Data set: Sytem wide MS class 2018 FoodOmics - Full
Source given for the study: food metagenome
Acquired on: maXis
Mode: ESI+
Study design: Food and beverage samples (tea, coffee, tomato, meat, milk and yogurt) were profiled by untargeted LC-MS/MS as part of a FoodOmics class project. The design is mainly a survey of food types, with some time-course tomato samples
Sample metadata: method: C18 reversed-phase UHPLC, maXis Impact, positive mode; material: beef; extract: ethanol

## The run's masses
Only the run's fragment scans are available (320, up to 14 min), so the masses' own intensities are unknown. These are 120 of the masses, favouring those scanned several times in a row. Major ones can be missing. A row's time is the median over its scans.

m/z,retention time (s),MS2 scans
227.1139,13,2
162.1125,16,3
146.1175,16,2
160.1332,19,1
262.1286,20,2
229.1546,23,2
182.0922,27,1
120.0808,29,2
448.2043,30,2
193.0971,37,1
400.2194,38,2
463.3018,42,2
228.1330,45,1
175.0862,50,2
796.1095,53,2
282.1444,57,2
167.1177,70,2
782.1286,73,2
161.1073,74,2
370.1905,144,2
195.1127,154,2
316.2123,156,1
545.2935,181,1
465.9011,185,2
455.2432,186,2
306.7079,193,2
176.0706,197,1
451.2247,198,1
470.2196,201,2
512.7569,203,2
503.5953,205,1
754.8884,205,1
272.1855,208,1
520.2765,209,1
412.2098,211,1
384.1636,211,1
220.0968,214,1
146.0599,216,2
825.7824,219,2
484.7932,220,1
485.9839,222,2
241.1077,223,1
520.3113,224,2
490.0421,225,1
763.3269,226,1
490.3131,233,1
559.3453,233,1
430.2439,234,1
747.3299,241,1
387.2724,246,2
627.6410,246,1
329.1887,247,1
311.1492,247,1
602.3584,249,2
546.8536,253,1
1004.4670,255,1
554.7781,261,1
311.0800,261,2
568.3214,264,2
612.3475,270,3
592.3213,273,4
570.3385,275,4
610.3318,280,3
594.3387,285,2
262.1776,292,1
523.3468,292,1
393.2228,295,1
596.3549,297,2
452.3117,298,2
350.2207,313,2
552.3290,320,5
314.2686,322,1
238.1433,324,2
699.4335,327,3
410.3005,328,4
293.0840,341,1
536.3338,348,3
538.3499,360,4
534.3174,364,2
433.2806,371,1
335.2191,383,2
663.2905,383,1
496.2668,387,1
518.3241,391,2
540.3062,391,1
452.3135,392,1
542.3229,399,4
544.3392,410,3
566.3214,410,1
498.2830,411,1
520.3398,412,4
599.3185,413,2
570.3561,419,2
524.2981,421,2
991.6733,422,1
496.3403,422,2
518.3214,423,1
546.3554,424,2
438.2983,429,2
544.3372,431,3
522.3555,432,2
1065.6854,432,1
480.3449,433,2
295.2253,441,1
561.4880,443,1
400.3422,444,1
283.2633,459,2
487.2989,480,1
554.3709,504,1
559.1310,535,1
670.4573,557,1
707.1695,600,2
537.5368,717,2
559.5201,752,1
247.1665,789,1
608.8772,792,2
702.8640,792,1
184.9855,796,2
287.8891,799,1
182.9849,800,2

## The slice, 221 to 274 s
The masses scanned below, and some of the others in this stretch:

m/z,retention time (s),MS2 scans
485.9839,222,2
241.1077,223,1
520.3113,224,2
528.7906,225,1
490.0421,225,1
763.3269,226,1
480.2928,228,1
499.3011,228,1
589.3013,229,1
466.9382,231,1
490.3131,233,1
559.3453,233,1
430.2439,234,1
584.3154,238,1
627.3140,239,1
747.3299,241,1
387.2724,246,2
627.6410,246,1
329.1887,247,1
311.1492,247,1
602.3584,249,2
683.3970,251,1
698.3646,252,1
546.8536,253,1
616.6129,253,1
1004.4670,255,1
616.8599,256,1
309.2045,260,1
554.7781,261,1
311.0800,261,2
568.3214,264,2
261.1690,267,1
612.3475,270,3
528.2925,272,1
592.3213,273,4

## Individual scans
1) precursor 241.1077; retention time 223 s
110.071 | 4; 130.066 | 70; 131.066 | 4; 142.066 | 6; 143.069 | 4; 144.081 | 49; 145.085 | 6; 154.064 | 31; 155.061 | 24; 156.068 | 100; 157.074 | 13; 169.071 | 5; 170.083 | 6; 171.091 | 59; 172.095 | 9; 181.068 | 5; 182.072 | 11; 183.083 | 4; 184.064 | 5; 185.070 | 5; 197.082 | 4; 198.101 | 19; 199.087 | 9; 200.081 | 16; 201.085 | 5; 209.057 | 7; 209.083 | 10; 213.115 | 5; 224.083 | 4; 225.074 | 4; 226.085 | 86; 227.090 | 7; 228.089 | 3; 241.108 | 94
Ion C13H13N4O+, likely [M+H]+ of C13H12N4O; structure open.
Candidates for C13H12N4O [M+H]+, with the chance of each: CN1C(=N)NC(=O)C1=Cc1c[nH]c2ccccc12 43% | CN1C(=N)N=C(Cc2c[nH]c3ccccc23)C1=O 33% | none of these 24%

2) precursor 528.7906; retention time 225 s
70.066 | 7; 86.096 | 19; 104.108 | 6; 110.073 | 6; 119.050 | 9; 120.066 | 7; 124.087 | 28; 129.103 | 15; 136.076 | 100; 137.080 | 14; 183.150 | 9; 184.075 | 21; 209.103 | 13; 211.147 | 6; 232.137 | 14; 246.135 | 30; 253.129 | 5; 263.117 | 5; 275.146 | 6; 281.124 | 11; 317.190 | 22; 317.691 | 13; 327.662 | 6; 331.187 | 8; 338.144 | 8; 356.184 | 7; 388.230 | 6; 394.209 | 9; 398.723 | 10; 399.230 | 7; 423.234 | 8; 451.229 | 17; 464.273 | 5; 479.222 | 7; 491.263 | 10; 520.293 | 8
By mass alone: 129.103 C6H13N2O+, 124.087 C6H10N3+, 120.066 C4H10NO3+, 86.096 C5H12N+, 70.066 C4H8N+.

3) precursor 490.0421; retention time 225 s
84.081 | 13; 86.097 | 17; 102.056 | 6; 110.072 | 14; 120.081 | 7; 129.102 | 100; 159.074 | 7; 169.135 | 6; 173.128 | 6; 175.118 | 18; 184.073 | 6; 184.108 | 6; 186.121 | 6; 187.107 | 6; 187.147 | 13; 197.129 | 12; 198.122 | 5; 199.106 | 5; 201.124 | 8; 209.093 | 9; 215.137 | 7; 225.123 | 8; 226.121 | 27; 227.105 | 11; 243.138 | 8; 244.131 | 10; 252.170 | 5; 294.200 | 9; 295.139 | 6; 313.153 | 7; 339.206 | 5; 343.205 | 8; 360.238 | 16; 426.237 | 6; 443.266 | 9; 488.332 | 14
By mass alone: 120.081 C8H10N+, 86.097 C5H12N+, 84.081 C5H10N+.

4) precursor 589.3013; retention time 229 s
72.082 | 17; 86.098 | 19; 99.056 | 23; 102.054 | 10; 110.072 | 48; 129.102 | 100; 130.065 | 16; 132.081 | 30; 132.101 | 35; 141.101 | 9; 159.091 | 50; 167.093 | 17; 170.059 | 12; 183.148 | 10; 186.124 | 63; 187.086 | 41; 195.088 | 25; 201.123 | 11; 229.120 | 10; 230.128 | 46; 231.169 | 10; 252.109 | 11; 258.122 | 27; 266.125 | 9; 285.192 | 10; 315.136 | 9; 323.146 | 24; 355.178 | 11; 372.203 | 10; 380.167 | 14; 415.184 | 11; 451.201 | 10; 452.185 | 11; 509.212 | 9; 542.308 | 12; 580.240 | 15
By mass alone: 159.091 C10H11N2+, 132.081 C9H10N+, 130.065 C9H8N+, 102.054 C4H8NO2+, 99.056 C4H7N2O+.

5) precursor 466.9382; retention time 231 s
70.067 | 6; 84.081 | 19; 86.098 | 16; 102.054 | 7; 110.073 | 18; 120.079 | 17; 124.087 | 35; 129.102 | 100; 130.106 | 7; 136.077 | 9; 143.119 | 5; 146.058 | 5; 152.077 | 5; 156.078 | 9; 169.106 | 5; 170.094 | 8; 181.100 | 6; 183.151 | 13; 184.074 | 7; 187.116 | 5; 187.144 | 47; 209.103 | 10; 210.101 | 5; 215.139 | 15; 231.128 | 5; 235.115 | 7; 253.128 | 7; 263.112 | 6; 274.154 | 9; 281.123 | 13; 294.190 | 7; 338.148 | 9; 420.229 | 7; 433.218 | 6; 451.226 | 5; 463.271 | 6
By mass alone: 102.054 C4H8NO2+, 84.081 C5H10N+.

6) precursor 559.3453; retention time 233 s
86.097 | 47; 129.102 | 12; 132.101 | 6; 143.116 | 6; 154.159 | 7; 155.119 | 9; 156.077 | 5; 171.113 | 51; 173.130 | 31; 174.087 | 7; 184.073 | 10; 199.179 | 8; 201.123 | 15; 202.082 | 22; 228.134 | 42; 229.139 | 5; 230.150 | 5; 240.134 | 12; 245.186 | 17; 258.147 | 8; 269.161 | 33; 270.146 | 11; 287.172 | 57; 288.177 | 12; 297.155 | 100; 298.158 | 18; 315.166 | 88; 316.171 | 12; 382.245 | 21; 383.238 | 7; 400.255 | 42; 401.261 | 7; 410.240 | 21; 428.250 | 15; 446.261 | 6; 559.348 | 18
Ion C25H47N6O8+, likely [M+H]+ of C25H46N6O8; structure open. Class: Carboxylic acids and derivatives.

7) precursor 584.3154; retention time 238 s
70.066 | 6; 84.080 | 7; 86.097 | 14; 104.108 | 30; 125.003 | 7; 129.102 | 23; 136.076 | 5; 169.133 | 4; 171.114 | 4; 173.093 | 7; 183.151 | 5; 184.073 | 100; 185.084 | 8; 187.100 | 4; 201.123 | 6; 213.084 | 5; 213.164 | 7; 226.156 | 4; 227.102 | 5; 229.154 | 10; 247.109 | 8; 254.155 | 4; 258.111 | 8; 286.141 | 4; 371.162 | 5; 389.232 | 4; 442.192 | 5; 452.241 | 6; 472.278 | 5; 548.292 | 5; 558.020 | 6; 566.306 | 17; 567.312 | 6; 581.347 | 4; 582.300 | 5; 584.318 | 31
C30H40F2N7O3+ fits the precursor's mass; [M+H]+ of C30H39F2N7O3. Structure not assigned.

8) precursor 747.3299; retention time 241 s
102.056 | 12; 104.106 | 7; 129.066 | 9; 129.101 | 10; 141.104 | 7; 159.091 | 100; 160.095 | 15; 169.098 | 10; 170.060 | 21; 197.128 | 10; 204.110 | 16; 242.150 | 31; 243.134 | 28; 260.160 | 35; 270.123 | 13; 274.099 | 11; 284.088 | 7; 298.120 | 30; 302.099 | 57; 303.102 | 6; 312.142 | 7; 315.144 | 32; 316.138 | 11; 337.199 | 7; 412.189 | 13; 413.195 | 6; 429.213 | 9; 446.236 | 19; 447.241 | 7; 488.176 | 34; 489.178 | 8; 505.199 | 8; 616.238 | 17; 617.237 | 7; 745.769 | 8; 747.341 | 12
By mass alone: 159.091 C10H11N2+, 102.056 C4H8NO2+.

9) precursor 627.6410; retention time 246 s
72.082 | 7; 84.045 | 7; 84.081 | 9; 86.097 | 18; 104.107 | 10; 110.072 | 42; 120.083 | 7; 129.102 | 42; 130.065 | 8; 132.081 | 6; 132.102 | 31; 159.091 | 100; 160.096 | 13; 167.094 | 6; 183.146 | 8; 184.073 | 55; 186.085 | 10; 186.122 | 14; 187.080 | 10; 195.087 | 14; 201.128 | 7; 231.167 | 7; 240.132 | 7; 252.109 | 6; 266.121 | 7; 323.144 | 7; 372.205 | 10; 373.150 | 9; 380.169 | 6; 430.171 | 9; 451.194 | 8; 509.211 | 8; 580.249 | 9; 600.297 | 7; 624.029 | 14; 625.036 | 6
By mass alone: 159.091 C10H11N2+, 130.065 C9H8N+, 104.107 C5H14NO+, 84.081 C5H10N+, 72.082 C4H10N+.

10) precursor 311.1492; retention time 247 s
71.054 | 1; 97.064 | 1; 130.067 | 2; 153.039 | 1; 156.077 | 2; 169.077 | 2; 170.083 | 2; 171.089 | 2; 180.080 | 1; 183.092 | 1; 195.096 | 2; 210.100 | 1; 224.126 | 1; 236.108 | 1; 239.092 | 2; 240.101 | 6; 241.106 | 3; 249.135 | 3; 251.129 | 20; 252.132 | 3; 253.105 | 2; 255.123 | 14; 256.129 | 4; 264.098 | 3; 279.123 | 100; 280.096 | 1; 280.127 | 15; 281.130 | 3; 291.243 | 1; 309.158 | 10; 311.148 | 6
Ion formula probably C16H23O6+.

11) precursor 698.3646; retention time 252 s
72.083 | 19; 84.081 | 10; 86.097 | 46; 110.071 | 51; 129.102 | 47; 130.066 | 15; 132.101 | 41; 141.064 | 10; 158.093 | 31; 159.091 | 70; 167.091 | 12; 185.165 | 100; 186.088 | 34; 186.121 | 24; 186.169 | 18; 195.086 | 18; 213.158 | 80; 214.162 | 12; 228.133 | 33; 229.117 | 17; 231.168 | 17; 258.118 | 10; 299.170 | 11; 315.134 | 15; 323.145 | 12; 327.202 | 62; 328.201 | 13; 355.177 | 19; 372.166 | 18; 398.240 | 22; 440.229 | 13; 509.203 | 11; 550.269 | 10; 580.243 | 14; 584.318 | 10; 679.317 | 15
By mass alone: 159.091 C10H11N2+, 130.066 C9H8N+, 110.071 C5H8N3+, 86.097 C5H12N+, 84.081 C5H10N+.

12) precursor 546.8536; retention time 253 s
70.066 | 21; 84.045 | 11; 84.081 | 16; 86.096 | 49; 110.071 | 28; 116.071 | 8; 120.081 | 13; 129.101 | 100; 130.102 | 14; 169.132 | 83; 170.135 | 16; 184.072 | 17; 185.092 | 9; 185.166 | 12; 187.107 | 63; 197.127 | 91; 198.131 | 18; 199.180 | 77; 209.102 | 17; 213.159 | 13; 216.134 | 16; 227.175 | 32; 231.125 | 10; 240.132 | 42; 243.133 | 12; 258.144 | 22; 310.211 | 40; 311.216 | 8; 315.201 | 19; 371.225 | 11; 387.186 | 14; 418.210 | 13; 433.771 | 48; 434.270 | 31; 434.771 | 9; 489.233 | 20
By mass alone: 120.081 C8H10N+, 110.071 C5H8N3+, 86.096 C5H12N+, 84.081 C5H10N+, 70.066 C4H8N+.

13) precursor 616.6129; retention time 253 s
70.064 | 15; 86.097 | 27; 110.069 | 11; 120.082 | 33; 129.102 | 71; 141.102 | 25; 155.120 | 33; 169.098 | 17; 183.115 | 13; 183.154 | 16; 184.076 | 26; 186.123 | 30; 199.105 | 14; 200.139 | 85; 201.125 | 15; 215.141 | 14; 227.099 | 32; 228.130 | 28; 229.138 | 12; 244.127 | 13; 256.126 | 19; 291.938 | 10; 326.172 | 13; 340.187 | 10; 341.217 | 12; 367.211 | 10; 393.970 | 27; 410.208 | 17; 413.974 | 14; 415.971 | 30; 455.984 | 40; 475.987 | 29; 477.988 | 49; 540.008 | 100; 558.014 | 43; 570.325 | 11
By mass alone: 86.097 C5H12N+, 70.064 C4H8N+.

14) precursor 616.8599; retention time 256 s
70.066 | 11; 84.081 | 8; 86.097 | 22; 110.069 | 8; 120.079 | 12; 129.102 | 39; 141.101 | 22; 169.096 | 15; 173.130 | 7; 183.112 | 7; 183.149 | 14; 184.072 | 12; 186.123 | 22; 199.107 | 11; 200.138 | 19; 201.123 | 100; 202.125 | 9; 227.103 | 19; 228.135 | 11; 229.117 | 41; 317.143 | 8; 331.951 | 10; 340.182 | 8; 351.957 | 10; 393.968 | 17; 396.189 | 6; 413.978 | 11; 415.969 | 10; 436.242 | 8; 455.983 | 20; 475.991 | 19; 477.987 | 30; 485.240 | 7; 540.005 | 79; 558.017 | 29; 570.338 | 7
By mass alone: 86.097 C5H12N+, 84.081 C5H10N+, 70.066 C4H8N+.

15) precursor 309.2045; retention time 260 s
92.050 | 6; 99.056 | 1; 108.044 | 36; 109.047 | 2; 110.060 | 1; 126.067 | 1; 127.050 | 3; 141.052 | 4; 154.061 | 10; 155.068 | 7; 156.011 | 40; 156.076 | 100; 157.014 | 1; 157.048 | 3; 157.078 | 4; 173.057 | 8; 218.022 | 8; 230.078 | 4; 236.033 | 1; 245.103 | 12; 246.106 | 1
By mass alone: 156.076 C6H10N3O2+, 154.061 C6H8N3O2+, 92.050 C6H6N+.

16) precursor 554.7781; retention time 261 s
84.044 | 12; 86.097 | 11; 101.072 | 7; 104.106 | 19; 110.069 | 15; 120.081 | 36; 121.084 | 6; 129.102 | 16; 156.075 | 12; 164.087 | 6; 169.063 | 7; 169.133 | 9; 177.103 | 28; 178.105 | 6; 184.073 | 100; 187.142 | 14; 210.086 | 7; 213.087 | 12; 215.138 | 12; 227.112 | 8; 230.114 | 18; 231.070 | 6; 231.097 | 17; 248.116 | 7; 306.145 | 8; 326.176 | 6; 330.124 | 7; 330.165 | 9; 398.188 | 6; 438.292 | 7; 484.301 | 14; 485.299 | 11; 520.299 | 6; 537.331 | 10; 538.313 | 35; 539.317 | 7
By mass alone: 120.081 C8H10N+, 104.106 C5H14NO+, 86.097 C5H12N+, 84.044 C4H6NO+.

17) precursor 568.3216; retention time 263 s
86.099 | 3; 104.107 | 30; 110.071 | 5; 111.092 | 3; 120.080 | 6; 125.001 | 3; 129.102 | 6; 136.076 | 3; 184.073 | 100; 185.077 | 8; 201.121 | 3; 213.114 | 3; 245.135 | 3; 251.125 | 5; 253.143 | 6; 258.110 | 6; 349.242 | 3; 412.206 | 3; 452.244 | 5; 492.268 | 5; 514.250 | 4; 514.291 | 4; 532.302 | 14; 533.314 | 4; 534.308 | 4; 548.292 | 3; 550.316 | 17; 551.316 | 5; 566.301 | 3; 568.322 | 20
Losses from the precursor: 2 H2O to 532.302. By mass alone: 110.071 C5H8N3+, 104.107 C5H14NO+.

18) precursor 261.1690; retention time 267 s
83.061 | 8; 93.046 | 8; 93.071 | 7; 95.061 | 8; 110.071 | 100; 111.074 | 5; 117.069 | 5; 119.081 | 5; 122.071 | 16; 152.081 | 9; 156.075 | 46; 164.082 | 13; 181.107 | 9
By mass alone: 152.081 C7H10N3O+, 122.071 C6H8N3+, 110.071 C5H8N3+, 95.061 C5H7N2+, 83.061 C4H7N2+.

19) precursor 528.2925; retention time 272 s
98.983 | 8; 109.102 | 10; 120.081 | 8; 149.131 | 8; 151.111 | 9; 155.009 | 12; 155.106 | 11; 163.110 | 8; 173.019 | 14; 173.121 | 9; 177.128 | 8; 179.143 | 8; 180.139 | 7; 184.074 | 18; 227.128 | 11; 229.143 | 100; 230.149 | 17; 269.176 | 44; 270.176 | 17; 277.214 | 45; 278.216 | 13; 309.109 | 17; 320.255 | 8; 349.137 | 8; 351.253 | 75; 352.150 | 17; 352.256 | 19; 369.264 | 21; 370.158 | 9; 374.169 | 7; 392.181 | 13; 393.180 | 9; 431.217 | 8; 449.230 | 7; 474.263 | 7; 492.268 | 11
Ion formula probably C23H47NO10P+.

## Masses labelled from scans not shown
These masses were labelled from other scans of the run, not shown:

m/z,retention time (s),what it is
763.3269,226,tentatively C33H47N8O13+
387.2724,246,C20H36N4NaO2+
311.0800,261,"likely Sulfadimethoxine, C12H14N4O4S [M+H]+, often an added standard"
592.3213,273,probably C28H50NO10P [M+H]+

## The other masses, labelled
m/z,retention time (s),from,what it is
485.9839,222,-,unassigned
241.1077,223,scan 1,probably C13H12N4O [M+H]+
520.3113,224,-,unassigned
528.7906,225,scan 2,unassigned
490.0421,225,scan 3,unassigned
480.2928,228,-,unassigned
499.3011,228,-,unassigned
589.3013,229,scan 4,unassigned
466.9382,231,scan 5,unassigned
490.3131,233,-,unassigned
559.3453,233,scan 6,probably C25H46N6O8 [M+H]+
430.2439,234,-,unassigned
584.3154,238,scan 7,probably C30H39F2N7O3 [M+H]+
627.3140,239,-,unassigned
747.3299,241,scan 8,unassigned
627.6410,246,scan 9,unassigned
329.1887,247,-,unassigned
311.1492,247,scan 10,tentatively C16H23O6+
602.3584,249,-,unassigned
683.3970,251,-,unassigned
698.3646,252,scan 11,unassigned
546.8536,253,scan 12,unassigned
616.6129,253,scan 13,unassigned
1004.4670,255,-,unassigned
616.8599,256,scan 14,unassigned
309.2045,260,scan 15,unassigned
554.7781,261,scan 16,unassigned
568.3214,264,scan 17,unassigned
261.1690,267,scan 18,unassigned
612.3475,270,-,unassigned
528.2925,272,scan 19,tentatively C23H47NO10P+